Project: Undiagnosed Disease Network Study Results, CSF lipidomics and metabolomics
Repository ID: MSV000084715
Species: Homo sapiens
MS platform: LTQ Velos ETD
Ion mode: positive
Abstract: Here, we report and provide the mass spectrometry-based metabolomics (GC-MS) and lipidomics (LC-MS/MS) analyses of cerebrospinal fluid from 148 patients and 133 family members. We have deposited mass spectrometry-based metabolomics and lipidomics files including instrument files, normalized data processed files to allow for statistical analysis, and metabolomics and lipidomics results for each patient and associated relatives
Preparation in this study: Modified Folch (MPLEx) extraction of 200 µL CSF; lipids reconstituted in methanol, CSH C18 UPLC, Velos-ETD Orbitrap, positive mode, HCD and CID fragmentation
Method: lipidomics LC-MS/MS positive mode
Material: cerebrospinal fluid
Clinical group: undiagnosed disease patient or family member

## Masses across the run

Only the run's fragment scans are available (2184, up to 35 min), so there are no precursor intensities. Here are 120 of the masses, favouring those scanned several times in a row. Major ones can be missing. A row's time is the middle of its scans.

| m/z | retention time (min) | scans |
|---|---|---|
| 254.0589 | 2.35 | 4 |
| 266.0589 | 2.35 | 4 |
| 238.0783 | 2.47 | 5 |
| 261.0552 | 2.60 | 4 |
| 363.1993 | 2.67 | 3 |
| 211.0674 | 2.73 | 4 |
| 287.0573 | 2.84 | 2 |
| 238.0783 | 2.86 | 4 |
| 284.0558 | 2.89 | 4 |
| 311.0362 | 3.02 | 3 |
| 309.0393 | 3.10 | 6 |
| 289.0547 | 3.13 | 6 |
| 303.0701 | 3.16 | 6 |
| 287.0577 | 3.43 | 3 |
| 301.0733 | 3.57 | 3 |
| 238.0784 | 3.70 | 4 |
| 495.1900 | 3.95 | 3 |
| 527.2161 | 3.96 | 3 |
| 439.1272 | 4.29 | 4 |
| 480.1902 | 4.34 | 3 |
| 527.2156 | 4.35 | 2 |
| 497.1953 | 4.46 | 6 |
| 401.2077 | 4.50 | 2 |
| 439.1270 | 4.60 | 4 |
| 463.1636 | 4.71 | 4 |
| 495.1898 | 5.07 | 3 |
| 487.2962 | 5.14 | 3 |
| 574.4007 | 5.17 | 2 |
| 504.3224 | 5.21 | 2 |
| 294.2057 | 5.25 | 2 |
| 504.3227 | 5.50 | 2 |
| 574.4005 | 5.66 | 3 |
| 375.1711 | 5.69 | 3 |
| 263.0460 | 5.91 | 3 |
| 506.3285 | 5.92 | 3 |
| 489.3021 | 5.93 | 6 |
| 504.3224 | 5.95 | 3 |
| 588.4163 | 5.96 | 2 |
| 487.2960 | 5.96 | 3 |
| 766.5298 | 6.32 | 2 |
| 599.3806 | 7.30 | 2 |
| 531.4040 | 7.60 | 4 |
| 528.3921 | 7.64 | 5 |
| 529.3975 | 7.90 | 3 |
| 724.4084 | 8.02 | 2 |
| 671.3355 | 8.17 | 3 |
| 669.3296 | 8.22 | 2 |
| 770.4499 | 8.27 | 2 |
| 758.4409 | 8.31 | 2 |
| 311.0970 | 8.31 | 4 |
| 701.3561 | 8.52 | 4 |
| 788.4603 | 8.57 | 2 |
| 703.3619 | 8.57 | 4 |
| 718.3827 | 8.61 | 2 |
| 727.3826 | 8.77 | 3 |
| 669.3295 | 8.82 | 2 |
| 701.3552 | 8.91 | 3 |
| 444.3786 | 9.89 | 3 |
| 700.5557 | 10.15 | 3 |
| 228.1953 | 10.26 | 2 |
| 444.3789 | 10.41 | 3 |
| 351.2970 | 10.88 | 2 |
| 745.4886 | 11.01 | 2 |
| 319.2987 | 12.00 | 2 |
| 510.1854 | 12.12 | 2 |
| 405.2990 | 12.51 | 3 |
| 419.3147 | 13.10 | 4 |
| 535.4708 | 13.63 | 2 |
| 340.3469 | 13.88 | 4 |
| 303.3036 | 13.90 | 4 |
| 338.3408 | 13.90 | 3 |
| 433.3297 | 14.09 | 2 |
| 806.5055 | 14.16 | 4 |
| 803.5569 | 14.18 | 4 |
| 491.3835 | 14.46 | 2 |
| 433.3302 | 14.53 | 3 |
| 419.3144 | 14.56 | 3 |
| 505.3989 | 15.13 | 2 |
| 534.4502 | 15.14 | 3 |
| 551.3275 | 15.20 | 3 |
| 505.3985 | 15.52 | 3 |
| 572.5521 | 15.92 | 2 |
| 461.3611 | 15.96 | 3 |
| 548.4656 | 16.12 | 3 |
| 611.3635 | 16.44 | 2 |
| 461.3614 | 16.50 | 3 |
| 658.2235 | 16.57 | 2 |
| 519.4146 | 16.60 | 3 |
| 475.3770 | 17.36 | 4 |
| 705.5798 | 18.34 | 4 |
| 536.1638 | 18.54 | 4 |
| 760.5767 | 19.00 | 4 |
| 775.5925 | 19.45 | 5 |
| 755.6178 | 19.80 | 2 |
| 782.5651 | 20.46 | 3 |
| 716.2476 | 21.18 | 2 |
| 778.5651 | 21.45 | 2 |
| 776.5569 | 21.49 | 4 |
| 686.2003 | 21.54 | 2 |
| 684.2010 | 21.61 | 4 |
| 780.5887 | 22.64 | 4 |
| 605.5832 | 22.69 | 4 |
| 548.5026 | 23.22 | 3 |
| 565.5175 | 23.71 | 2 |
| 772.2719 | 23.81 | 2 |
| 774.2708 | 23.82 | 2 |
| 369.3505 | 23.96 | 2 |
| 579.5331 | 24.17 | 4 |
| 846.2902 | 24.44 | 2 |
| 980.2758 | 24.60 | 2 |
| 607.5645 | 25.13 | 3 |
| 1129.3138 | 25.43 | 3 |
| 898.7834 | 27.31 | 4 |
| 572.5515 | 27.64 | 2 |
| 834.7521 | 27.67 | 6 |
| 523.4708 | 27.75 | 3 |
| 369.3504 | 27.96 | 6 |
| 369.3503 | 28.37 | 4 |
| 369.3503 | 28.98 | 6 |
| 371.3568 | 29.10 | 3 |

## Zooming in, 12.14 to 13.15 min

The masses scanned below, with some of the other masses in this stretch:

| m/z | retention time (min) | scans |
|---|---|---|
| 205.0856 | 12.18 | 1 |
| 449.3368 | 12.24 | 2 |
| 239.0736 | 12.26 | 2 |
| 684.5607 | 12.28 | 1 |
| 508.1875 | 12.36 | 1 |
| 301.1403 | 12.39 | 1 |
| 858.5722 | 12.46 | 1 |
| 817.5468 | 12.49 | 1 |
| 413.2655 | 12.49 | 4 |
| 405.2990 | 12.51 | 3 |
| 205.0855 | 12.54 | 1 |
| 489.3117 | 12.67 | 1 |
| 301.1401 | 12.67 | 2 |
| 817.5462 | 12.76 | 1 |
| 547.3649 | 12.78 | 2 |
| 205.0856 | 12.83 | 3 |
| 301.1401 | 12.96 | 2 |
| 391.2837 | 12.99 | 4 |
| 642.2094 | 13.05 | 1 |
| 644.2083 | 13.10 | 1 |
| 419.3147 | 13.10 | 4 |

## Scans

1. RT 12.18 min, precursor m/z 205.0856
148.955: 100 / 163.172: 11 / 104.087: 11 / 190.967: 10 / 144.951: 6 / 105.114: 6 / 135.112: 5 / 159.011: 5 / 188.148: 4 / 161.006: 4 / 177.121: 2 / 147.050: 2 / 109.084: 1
Ion formula probably C12H13O3+. This scan alone may not settle the call. Some main peaks are unassigned, so the spectrum may be mixed.

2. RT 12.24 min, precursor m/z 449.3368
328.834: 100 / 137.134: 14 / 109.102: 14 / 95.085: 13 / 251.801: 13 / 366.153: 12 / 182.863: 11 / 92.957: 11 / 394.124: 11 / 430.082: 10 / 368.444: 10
Small ions: 109.102 C8H13+, 95.085 C7H11+.

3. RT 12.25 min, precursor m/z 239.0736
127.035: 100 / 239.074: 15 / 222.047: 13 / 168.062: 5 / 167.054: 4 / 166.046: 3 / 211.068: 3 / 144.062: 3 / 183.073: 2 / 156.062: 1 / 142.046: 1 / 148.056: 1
Rufinamide, C10H8F2N4O, [M+H]+, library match (level 2). SMILES C(N)(=O)c1cn(Cc2c(F)cccc2F)nn1. (Organic acids and derivatives > Carboxylic acids and derivatives).
Peak assignments:
m/z 127.035 C7H5F2+ (piece *Cc1c(F)cccc1F)
m/z 142.046 C7H6F2N+ (loss of C3H3N3O)
m/z 144.062 C7H8F2N+ (loss of C3HN3O)
m/z 156.062 C8H8F2N+ (loss of C2HN3O)
m/z 166.046 C9H6F2N+ (loss of CH3N3O)
m/z 168.062 C9H8F2N+ (loss of CHN3O)
m/z 183.073 C9H9F2N2+ (loss of CN2O)
m/z 222.047 C10H6F2N3O+ (loss of NH3)
m/z 239.074 C10H9F2N4O+ (precursor)

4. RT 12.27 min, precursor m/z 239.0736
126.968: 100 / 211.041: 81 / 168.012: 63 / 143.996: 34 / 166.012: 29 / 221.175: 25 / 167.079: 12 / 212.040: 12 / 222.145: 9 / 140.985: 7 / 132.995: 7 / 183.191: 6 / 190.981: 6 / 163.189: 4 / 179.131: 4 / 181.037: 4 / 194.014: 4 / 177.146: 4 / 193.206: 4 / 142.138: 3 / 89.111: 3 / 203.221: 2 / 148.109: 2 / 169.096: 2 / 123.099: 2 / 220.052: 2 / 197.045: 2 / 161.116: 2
Ion formula C10H9F2N4O+; adduct and structure open. This scan alone may not settle the call. Some main peaks are unassigned, so the spectrum may be mixed.

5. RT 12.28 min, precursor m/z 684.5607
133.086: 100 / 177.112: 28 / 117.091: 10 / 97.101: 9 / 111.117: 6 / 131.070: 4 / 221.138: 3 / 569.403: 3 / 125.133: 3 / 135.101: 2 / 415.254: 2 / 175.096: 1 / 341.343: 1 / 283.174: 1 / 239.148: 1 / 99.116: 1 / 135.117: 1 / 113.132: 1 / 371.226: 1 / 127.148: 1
[M+NH4]+ of C36H74O10; a weak lead is CCCCCCCCCCCCCCCCCCOCCOCCOCCOCCOCCOCCOCCOCCOCCO or something close to it. Class: Organooxygen compounds.
Peak assignments:
m/z 97.101 C7H13+
m/z 111.117 C8H15+
m/z 117.091 C6H13O2+

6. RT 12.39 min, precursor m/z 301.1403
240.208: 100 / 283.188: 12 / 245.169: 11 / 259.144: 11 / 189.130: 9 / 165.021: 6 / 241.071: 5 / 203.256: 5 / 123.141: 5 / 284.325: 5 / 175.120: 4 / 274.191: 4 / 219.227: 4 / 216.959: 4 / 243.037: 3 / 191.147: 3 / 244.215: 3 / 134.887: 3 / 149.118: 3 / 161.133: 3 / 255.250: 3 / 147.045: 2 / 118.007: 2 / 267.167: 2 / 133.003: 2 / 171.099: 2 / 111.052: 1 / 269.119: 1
Ion formula C16H22NaO4+; adduct and structure open. This scan alone may not settle the call.

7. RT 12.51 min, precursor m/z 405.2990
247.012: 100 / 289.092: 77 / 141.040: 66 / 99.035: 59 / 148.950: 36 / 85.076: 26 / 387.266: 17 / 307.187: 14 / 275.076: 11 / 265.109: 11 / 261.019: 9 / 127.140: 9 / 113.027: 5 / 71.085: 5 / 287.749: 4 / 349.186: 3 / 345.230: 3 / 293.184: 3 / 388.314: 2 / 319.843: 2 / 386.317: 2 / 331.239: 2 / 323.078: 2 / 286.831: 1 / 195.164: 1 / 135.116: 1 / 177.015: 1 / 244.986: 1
Small ions: 85.076 C4H9N2+, 71.085 C5H11+.

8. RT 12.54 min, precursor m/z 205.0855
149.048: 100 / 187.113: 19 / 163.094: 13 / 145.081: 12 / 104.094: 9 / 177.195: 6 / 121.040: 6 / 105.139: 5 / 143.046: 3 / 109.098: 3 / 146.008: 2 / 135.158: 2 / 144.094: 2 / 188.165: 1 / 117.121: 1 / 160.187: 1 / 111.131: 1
Ion formula probably C12H13O3+. This scan alone may not settle the call. Some main peaks are unassigned, so the spectrum may be mixed.

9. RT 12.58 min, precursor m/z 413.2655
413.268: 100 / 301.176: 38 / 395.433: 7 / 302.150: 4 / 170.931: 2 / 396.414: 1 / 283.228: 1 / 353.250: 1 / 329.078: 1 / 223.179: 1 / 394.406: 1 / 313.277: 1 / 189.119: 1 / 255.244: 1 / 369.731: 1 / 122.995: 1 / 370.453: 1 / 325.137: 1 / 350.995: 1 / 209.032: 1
Ion formula probably C24H38NaO4+.

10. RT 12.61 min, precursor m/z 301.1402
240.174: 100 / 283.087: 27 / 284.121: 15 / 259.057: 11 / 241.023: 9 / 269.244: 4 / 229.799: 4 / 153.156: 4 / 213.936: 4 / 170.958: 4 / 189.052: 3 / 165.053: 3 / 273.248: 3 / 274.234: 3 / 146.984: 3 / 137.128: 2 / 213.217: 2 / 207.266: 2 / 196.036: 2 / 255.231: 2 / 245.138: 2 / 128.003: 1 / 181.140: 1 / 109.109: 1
Ion formula C16H22NaO4+; adduct and structure open. This scan alone may not settle the call.

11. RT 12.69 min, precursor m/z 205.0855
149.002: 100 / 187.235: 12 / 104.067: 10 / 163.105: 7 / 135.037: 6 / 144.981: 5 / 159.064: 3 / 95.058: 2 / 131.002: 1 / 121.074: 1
Ion formula probably C12H13O3+. This scan alone may not settle the call. Some main peaks are unassigned, so the spectrum may be mixed.

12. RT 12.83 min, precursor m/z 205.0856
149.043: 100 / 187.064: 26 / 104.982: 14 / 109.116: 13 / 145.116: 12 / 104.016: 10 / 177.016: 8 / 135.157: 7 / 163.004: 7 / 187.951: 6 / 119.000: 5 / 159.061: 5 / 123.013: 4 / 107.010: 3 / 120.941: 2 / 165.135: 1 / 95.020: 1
Ion formula probably C12H13O3+. This scan alone may not settle the call. Some main peaks are unassigned, so the spectrum may be mixed.

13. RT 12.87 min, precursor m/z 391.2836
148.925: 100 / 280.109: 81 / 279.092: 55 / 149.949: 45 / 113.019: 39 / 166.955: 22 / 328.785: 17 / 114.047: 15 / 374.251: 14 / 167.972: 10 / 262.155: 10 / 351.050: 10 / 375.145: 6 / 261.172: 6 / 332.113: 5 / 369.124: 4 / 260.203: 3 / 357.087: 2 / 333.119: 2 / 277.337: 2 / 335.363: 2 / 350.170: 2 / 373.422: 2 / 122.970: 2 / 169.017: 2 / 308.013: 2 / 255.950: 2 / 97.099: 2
Ion formula probably C24H39O4+. This scan alone may not settle the call. Some main peaks are unassigned, so the spectrum may be mixed.

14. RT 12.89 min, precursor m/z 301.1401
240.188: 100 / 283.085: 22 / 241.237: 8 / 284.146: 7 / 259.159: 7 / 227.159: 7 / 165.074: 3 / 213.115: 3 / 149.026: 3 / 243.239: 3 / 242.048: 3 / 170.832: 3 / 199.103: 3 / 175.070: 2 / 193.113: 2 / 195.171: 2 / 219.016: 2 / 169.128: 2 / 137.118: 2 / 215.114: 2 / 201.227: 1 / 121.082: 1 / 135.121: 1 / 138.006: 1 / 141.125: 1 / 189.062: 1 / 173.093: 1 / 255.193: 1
Ion formula C16H22NaO4+; adduct and structure open. This ion alone may not settle the call.

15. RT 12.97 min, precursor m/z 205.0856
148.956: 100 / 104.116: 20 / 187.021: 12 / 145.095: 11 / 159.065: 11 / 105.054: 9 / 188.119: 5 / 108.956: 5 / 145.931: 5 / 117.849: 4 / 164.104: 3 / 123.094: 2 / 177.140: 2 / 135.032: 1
Ion formula probably C12H13O3+. This scan alone may not settle the call. Some main peaks are unassigned, so the spectrum may be mixed.

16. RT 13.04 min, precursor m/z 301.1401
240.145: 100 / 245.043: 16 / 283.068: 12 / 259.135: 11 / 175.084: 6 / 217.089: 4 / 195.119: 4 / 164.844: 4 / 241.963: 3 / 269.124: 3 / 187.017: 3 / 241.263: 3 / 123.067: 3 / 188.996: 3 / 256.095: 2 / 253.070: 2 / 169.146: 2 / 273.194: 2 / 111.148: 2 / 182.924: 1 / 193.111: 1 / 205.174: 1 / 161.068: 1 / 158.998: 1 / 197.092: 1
Ion formula C16H22NaO4+; adduct and structure open. This ion alone may not settle the call.

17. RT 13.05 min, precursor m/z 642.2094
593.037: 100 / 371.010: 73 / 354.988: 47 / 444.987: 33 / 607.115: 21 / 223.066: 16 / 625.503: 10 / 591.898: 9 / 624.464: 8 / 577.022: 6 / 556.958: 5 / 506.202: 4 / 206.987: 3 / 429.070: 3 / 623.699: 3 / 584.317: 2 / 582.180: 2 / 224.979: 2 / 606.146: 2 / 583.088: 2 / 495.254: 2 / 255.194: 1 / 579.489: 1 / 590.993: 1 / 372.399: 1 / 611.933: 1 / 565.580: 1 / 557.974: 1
Reads as siloxane background ion. This scan alone may not settle the call.

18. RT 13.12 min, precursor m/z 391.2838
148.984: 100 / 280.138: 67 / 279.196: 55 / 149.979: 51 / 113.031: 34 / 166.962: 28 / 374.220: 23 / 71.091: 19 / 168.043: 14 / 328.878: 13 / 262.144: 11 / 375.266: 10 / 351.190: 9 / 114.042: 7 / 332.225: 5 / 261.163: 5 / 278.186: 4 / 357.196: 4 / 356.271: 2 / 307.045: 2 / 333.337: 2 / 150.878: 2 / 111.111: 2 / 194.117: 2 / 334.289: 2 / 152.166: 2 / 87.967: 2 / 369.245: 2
Ion formula probably C24H39O4+. Some main peaks are unassigned, so the spectrum may be mixed.

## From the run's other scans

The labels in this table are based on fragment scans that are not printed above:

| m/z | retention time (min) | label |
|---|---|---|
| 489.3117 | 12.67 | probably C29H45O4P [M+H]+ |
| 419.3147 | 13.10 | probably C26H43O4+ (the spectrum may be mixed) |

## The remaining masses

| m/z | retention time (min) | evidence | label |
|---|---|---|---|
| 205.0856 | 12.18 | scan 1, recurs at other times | tentatively C12H13O3+ (the spectrum may be mixed) (perhaps background, or a peak's tail) |
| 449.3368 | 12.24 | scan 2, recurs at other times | unknown (perhaps background, or a peak's tail) |
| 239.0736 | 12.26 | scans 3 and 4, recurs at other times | putatively Rufinamide, C10H8F2N4O [M+H]+ (perhaps background, or a peak's tail) |
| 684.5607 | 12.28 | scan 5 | tentatively CCCCCCCCCCCCCCCCCCOCCOCCOCCOCCOCCOCCOCCOCCOCCO or an isomer, C36H74O10 [M+NH4]+, usually a lab contaminant |
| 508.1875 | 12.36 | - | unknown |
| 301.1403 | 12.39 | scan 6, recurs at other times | probably C16H22NaO4+ (perhaps background, or a peak's tail) |
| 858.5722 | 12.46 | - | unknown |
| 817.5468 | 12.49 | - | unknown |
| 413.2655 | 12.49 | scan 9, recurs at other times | tentatively C24H38NaO4+ (perhaps background, or a peak's tail) |
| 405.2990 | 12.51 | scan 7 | unknown |
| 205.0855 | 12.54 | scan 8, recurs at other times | tentatively C12H13O3+ (the spectrum may be mixed) (perhaps background, or a peak's tail) |
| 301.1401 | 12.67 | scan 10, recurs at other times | probably C16H22NaO4+ (perhaps background, or a peak's tail) |
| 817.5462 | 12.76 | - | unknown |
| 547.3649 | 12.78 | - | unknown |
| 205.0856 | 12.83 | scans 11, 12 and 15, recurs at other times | tentatively C12H13O3+ (the spectrum may be mixed) (perhaps background, or a peak's tail) |
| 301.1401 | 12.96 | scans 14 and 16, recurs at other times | probably C16H22NaO4+ (perhaps background, or a peak's tail) |
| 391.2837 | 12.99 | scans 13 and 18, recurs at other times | tentatively C24H39O4+ (the spectrum may be mixed) (perhaps background, or a peak's tail) |
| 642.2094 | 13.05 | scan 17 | probably a siloxane background ion |
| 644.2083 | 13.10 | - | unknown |